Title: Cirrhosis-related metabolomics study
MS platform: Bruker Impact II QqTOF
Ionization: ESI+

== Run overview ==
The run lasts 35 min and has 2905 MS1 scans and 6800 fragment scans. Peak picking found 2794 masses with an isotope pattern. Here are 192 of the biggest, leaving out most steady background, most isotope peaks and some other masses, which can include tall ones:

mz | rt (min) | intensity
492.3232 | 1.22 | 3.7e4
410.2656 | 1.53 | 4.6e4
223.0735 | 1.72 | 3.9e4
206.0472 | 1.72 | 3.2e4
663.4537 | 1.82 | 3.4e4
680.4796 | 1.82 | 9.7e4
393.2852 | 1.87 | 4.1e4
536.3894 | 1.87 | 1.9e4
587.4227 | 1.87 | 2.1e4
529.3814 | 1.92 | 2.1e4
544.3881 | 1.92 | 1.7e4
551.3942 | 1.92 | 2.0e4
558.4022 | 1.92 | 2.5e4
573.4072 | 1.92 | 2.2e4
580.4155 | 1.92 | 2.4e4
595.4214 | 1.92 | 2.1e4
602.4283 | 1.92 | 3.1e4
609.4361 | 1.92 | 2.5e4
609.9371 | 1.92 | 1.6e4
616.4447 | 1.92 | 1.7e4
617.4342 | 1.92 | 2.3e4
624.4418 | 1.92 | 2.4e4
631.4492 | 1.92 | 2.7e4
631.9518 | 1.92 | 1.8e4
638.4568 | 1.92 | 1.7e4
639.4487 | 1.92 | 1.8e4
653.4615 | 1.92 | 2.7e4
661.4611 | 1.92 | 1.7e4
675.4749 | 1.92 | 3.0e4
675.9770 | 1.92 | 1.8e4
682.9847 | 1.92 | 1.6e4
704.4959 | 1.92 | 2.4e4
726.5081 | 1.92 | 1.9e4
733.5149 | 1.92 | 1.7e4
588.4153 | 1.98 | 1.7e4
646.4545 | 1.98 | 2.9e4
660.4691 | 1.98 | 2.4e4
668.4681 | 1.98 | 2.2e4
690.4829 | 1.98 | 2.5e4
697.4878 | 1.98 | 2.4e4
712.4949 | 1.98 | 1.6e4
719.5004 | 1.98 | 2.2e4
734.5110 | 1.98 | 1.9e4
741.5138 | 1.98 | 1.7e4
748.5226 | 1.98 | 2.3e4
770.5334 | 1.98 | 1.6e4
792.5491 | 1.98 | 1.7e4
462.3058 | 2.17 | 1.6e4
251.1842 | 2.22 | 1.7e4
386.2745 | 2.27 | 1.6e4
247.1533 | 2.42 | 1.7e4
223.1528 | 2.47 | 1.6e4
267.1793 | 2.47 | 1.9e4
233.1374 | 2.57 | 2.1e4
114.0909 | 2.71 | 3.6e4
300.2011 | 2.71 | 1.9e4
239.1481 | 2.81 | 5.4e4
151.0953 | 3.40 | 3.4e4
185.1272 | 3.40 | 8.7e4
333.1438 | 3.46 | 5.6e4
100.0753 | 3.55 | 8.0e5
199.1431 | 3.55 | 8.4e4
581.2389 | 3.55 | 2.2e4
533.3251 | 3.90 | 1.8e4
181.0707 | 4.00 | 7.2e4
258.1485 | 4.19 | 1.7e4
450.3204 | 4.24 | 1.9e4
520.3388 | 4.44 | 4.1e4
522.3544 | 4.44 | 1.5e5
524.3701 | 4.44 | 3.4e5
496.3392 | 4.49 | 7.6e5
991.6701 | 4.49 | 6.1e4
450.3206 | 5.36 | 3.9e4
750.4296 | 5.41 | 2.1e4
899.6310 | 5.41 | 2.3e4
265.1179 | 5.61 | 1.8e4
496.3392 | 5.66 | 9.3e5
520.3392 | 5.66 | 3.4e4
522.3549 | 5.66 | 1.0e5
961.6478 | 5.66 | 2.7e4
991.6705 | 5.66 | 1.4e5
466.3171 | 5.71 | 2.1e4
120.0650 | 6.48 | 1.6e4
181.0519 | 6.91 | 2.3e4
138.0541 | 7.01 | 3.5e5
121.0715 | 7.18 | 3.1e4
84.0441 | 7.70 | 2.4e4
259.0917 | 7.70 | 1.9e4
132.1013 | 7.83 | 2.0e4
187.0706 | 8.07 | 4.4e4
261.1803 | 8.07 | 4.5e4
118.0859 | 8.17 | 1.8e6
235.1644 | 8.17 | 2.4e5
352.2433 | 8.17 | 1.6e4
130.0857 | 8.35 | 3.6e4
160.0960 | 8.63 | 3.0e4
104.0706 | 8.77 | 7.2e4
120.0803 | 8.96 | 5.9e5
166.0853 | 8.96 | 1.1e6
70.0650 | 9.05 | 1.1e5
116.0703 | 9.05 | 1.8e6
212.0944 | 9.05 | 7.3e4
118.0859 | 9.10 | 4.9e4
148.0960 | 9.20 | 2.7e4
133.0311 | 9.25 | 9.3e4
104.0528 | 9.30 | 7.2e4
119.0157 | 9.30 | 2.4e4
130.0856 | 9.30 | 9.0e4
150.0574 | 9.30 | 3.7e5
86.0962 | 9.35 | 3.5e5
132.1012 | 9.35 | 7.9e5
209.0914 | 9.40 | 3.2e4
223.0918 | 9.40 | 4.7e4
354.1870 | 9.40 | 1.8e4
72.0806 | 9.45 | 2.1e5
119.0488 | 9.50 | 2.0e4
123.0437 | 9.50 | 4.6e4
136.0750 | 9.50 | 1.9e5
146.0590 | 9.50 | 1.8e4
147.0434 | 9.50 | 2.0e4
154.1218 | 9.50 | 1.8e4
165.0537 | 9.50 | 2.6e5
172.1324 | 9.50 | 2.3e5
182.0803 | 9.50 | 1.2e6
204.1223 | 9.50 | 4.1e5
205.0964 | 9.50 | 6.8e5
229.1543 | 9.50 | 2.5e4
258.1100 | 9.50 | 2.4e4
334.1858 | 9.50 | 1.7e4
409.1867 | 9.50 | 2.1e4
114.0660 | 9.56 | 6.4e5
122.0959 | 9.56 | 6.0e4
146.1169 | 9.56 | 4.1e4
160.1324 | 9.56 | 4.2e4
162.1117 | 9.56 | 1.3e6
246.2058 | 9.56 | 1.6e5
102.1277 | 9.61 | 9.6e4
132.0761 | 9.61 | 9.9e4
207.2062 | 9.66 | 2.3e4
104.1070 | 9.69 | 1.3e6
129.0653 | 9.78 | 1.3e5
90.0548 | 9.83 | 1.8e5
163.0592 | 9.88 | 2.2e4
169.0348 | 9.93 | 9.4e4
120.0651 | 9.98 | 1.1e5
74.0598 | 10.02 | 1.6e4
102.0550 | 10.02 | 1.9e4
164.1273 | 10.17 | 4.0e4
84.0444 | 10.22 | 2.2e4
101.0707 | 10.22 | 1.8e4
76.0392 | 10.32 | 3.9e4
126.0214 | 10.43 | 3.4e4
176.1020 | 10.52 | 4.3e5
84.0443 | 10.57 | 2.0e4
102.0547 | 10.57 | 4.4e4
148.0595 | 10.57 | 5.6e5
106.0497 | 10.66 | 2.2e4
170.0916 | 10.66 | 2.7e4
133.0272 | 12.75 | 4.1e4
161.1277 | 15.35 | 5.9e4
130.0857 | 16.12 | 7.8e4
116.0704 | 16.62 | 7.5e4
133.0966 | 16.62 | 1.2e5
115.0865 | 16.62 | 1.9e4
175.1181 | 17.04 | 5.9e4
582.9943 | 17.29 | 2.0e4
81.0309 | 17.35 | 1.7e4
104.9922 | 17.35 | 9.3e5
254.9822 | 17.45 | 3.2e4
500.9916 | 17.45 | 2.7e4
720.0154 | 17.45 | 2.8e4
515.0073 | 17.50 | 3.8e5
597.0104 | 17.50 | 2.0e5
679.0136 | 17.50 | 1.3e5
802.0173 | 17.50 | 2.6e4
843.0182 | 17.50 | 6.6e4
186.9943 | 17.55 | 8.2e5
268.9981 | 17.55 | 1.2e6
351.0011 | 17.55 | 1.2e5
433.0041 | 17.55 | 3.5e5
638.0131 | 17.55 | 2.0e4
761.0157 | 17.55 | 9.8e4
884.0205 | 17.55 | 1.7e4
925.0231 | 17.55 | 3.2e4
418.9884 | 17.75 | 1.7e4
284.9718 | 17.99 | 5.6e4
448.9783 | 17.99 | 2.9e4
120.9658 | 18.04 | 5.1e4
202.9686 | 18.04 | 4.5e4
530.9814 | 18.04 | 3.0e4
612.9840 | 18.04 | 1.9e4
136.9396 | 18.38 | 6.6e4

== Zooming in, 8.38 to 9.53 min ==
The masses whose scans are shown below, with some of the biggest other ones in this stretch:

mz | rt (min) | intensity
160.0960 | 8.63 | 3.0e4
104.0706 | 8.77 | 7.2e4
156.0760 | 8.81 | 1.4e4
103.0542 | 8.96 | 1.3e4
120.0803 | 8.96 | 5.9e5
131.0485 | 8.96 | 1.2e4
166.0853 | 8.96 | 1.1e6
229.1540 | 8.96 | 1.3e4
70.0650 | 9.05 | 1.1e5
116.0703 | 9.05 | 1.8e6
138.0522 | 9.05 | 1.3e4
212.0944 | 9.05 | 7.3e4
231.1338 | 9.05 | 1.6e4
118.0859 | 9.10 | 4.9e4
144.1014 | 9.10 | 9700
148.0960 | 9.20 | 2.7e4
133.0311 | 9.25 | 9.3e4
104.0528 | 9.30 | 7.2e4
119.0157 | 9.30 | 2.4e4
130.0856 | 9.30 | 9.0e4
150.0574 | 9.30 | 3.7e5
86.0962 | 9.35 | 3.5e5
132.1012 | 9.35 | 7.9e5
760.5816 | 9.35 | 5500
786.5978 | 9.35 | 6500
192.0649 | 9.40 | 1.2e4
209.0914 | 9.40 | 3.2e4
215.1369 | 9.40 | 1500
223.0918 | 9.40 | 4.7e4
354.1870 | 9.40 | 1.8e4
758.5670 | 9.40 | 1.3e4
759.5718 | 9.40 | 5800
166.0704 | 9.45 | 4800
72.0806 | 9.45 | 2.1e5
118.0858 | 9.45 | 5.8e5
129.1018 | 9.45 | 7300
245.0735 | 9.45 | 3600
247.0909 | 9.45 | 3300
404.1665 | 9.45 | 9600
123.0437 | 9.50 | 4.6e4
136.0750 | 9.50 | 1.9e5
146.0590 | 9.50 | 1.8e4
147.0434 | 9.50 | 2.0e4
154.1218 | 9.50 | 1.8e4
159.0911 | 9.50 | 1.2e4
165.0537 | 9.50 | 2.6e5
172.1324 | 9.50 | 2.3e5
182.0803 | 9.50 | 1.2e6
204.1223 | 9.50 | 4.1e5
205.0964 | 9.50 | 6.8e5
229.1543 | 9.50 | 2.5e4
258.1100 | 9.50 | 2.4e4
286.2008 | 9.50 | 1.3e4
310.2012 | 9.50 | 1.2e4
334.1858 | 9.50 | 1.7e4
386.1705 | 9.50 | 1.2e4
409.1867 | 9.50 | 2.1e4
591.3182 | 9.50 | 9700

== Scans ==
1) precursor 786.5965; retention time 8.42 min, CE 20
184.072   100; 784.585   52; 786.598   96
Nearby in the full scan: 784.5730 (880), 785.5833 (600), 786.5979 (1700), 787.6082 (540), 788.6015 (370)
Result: Tentative composition C44H85NO8P+. Confidence 0.81. Class: Glycerophospholipids. This scan alone may not settle the call.

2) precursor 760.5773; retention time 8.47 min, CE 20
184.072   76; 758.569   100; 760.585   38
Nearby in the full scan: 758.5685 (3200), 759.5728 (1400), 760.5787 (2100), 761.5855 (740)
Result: Probably PC 34:2, C42H80NO8P, as [M+H]+. The selected precursor is its M+2 isotope peak. Confidence 0.75.

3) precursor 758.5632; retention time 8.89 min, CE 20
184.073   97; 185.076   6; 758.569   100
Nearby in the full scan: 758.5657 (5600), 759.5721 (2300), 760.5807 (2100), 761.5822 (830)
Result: Lipid PC 34:2 (C42H80NO8P, [M+H]+); chains and positions are not fixed. This scan alone may not settle the call. Confidence 0.90.

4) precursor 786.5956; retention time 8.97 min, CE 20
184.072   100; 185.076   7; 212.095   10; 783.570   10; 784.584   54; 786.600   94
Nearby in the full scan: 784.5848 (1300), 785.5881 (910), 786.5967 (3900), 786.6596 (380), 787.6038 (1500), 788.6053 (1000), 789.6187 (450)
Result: Ion formula C44H85NO8P+; adduct and structure open. Confidence 0.96. Class: Glycerophospholipids. This scan alone may not settle the call.

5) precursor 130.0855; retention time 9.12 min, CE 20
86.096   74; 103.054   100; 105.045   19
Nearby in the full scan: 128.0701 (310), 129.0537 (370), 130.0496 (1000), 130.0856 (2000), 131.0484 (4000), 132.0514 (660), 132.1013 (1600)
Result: Neutral losses: CO2 to 86.096. Tentative composition C6H12NO2+. Much of the strong signal is not assigned to this ion.

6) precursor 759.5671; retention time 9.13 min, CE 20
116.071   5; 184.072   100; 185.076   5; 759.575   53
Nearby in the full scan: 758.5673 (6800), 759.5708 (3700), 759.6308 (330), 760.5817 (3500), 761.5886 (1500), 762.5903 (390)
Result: Tentative composition C42H81NO8P+. The selected precursor is its M+1 isotope peak. Confidence 0.77.

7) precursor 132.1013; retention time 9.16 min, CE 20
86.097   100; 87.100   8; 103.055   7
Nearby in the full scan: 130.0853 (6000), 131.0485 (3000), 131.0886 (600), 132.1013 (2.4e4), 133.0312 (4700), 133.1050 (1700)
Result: Neutral losses: CH2O2 to 86.097. [M+H]+ of C6H13NO2; a weak lead is Leucine, CC(C)CC(N)C(=O)O or something close to it. Confidence 0.58. Class: Carboxylic acids and derivatives.

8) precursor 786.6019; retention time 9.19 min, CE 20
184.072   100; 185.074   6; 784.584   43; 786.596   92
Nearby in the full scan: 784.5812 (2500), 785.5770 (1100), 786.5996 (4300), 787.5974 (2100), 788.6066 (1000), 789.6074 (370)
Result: Ion formula C44H85NO8P+; adduct and structure open. Confidence 1.00. Class: Glycerophospholipids.

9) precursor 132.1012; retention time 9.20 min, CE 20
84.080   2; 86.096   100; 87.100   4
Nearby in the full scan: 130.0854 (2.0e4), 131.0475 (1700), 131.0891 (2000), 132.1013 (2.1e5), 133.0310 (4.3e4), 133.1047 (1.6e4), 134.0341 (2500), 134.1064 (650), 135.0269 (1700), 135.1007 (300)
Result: Neutral losses: CH2O2 to 86.096. [M+H]+ of C6H13NO2; a weak lead is Leucine, CC(C)CC(N)C(=O)O or something close to it. Confidence 0.60.

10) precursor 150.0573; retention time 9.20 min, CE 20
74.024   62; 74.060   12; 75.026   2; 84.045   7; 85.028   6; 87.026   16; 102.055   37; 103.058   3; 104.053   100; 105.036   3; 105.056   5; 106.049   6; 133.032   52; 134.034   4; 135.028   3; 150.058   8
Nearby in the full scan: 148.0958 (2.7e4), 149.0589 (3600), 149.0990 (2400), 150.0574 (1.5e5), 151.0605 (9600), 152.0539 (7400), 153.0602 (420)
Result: Neutral losses: NH3 to 133.032, CH2O2 to 104.053, CH4S to 102.055. Assigned ions: 133.032 C5H9O2S+, 104.053 C4H10NS+, 74.024 C2H4NO2+. Likely Methionine, CSCCC(N)C(=O)O (C5H11NO2S, [M+H]+). Confidence 0.85. Class: Carboxylic acids and derivatives.
Chance of each structure for C5H11NO2S [M+H]+:
Methionine, CSCCC(N)C(=O)O (0.85)
other (0.15)

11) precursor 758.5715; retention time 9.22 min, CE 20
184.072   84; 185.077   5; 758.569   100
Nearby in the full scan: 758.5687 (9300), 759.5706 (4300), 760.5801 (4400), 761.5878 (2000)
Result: Likely formula C42H80NO8P ([M+H]+, ion C42H81NO8P+). Confidence 0.89.

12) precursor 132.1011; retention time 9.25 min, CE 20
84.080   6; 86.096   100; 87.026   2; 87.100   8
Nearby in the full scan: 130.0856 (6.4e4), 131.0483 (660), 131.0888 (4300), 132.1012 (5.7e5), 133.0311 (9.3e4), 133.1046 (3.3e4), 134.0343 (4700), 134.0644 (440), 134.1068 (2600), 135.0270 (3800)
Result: Neutral losses: CH2O2 to 86.096. Fragments: 86.096 C5H12N+, 84.080 C5H10N+. [M+H]+ of C6H13NO2; a weak lead is Leucine, CC(C)CC(N)C(=O)O or something close to it. Confidence 0.60.

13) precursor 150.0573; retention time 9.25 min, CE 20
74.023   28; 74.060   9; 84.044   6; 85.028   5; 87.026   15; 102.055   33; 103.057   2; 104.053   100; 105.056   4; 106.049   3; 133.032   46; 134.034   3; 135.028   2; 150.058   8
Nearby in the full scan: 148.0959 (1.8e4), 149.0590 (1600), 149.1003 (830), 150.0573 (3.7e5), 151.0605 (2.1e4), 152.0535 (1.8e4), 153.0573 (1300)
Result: Neutral losses: NH3 to 133.032, CH2O2 to 104.053, CH4S to 102.055. Likely Methionine, CSCCC(N)C(=O)O (C5H11NO2S, [M+H]+). Confidence 0.85. Class: Carboxylic acids and derivatives.
Chance of each structure for C5H11NO2S [M+H]+:
Methionine, CSCCC(N)C(=O)O (0.85)
other (0.15)

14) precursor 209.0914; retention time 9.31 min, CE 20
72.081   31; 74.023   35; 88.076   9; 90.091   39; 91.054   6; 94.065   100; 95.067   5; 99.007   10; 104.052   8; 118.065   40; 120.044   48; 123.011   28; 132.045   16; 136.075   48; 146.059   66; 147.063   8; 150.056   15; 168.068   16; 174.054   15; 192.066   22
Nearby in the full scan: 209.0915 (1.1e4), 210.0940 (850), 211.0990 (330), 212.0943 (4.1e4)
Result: Peaks explained: 146.059 C9H8NO+, 94.065 C6H8N+. [M+H]+ of C10H12N2O3: Kynurenine, Nc1ccccc1C(=O)CC(N)C(=O)O. Confidence 1.00. Class: Organooxygen compounds.
Chance of each structure for C10H12N2O3 [M+H]+:
Kynurenine, Nc1ccccc1C(=O)CC(N)C(=O)O (1.00)
other (0.00)

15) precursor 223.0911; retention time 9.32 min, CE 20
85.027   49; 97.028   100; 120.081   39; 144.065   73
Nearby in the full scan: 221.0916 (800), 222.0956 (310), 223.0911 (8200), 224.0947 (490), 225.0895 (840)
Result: Peaks explained: 144.065 C6H10NO3+, 97.028 C5H5O2+, 85.027 C4H5O2+. Tentative composition C7H15N2O6+. Confidence 0.55. Class: Organooxygen compounds.
Chance of each structure for C7H14N2O6 [M+H]+:
NC(=O)NC1OC(CO)C(O)C(O)C1O (0.33)
other (0.67)

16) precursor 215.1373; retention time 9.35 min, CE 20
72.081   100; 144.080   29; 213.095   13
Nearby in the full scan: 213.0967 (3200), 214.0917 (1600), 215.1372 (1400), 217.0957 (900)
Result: Tentative composition C10H19N2O3+. This scan alone may not settle the call. Confidence 0.71.

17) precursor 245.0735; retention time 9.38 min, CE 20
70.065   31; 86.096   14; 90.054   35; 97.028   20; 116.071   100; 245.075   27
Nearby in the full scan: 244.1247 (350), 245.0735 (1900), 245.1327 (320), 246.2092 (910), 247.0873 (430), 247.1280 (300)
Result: Tentatively NC(=O)NC1OC(CO)C(O)C(O)C1O (C7H14N2O6, [M+Na]+). Confidence 0.60. Class: Organooxygen compounds. This ion alone may not settle the call.

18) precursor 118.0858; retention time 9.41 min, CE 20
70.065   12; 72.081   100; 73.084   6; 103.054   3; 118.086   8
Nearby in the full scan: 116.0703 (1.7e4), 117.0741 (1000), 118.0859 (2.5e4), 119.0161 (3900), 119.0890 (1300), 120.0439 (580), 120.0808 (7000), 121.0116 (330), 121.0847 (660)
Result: Neutral losses: CH2O2 to 72.081. Ion formula C5H12NO2+; adduct and structure open. This scan alone may not settle the call. Confidence 0.95.

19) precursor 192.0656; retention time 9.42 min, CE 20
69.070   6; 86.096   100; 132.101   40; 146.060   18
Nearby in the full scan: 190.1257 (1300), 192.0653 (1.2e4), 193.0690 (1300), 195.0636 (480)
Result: Appears at about the same time as scan 14, and the two masses fit one molecule, C10H12N2O3, as [M+H]+ there and [M+H-NH3]+ here. So this ion is probably C10H10NO3+.

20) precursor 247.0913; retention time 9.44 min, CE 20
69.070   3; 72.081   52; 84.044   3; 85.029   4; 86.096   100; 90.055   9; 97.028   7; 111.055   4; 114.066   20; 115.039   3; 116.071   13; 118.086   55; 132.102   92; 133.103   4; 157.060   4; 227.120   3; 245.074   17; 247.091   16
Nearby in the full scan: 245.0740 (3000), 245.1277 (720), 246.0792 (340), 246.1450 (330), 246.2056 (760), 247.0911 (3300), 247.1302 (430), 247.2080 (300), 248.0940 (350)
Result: Tentatively 5,6-Dihydrouridine, O=C1CCN(C2OC(CO)C(O)C2O)C(=O)N1 (C9H14N2O6, [M+H]+). This scan alone may not settle the call. Confidence 0.66.
Chance of each structure:
5,6-Dihydrouridine, O=C1CCN(C2OC(CO)C(O)C2O)C(=O)N1 as [M+H]+ (0.66)
CC(NC(=O)NC1OC(CO)C(O)C1O)C(=O)O as [M+H-H2O]+ (0.18)
other (0.16)

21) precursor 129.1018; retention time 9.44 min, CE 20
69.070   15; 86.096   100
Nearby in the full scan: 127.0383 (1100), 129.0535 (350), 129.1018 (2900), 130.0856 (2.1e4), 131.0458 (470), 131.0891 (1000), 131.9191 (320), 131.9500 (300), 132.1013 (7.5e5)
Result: Neutral losses: HNCO to 86.096. Tentative composition C6H13N2O+. The call may need more than this one scan. Confidence 0.81.

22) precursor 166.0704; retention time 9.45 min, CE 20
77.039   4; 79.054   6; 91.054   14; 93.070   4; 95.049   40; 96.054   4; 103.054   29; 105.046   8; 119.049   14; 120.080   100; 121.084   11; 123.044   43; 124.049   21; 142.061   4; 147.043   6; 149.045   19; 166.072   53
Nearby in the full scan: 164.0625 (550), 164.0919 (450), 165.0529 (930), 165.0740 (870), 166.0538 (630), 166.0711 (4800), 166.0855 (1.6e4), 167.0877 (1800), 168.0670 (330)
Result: Tentative composition C6H8N5O+. This scan alone may not settle the call. The spectrum may be mixed.

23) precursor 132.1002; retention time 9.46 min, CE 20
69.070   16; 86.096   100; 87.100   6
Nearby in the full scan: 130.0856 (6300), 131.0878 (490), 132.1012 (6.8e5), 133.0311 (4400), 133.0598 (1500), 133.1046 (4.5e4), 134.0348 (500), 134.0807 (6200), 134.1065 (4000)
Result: Likely formula C6H13NO2 ([M+H]+, ion C6H14NO2+). Confidence 0.75. Class: Carboxylic acids and derivatives.
Chance of each structure for C6H13NO2 [M+H]+:
Isoleucine, CCC(C)C(N)C(=O)O (0.18)
Leucine, CC(C)CC(N)C(=O)O (0.08)
Norleucine, CCCCC(N)C(=O)O (0.05)
other (0.69)

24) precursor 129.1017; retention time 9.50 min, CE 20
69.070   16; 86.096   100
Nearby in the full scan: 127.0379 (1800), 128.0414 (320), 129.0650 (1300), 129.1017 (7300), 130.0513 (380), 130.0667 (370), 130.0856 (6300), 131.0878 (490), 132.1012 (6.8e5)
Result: Neutral losses: HNCO to 86.096. Tentative composition C6H13N2O+. The call may need more than this one scan. Confidence 0.79.

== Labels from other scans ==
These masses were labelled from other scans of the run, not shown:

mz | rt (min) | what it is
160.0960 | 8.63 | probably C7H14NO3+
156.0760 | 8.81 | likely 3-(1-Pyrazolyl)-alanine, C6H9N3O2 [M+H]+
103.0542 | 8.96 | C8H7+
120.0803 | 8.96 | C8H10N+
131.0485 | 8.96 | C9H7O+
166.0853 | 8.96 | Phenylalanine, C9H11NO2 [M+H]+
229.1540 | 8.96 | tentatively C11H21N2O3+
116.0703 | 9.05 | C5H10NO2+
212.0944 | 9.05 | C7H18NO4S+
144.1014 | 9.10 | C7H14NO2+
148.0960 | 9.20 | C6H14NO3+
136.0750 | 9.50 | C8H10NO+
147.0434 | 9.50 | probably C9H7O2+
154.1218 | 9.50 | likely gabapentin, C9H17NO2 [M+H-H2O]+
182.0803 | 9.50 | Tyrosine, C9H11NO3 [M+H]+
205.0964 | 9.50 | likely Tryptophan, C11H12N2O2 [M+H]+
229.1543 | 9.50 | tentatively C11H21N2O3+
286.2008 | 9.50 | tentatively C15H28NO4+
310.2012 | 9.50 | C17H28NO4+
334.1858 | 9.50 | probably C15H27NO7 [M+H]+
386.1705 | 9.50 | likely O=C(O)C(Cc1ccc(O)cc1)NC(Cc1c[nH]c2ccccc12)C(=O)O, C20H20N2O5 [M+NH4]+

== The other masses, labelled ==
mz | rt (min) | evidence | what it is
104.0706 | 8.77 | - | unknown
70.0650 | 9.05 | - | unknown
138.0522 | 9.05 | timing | probably [M+Na]+ of the molecule that gives 116.0703 (C5H9NO2)
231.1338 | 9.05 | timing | probably [2M+H]+ of the molecule that gives 116.0703 (C5H9NO2)
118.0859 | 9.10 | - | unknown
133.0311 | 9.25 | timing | probably [M+H-NH3]+ of the molecule that gives 150.0574 (likely Methionine)
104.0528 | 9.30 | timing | probably an in-source fragment of the molecule that gives 150.0574 (likely Methionine)
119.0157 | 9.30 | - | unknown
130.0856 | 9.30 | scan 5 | tentatively C6H12NO2+ (the spectrum may be mixed)
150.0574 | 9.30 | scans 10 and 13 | likely Methionine, C5H11NO2S [M+H]+
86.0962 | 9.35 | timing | probably an in-source fragment of the molecule that gives 132.1012 (tentatively Leucine or an isomer)
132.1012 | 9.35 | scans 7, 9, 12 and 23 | tentatively Leucine or an isomer, C6H13NO2 [M+H]+
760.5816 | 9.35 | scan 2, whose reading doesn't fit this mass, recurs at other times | unknown (perhaps background, or a peak's tail)
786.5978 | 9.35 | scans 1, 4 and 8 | tentatively C44H85NO8P+
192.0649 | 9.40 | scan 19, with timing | probably [M+H-NH3]+ of the molecule that gives 209.0914 (Kynurenine)
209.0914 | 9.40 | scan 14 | Kynurenine, C10H12N2O3 [M+H]+
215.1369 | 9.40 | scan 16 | tentatively C10H19N2O3+
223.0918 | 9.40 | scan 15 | tentatively C7H15N2O6+
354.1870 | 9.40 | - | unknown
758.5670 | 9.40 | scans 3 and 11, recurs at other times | likely PC 34:2, C42H80NO8P [M+H]+ (perhaps background, or a peak's tail)
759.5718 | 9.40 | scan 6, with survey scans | probably an isotope peak of 758.5670
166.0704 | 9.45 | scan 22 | tentatively C6H8N5O+ (the spectrum may be mixed)
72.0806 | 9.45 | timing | probably an in-source fragment of the molecule that gives 118.0858 (C5H12NO2+)
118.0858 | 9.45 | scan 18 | probably C5H12NO2+
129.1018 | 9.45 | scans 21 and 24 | tentatively C6H13N2O+
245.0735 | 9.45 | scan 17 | tentatively NC(=O)NC1OC(CO)C(O)C(O)C1O, C7H14N2O6 [M+Na]+
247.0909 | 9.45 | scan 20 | tentatively 5,6-Dihydrouridine, C9H14N2O6 [M+H]+
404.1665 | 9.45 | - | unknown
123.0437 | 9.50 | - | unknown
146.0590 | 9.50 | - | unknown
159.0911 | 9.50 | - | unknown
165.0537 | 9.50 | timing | probably [M+H-NH3]+ of the molecule that gives 182.0803 (Tyrosine)
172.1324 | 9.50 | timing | probably [M+H]+ of the molecule that gives 154.1218 (likely gabapentin)
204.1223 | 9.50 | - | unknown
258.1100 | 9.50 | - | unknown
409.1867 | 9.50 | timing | probably [2M+H]+ of the molecule that gives 205.0964 (likely Tryptophan)
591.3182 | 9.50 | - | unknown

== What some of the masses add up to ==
- At 9.05 min, 3 masses probably come from one molecule, C5H9NO2: 116.0703 [M+H]+, 138.0522 [M+Na]+ and 231.1338 [2M+H]+.
- At 9.30 min, 3 masses probably come from one molecule, likely Methionine (C5H11NO2S): 150.0574 [M+H]+, 133.0311 [M+H-NH3]+ and 104.0528 fragment.
- At 9.35 min, 2 masses probably come from one molecule, tentatively Leucine or an isomer (C6H13NO2): 132.1012 [M+H]+ and 86.0962 fragment.
- At 9.40 min, 2 masses probably come from one molecule, Kynurenine (C10H12N2O3): 209.0914 [M+H]+ and 192.0649 [M+H-NH3]+.
- At 9.50 min, 2 masses probably come from one molecule, Tyrosine (C9H11NO3): 182.0803 [M+H]+ and 165.0537 [M+H-NH3]+.
- At 9.50 min, 2 masses probably come from one molecule, likely Tryptophan (C11H12N2O2): 205.0964 [M+H]+ and 409.1867 [2M+H]+.
- At 9.50 min, 2 masses probably come from one molecule, likely gabapentin (C9H17NO2): 154.1218 [M+H-H2O]+ and 172.1324 [M+H]+.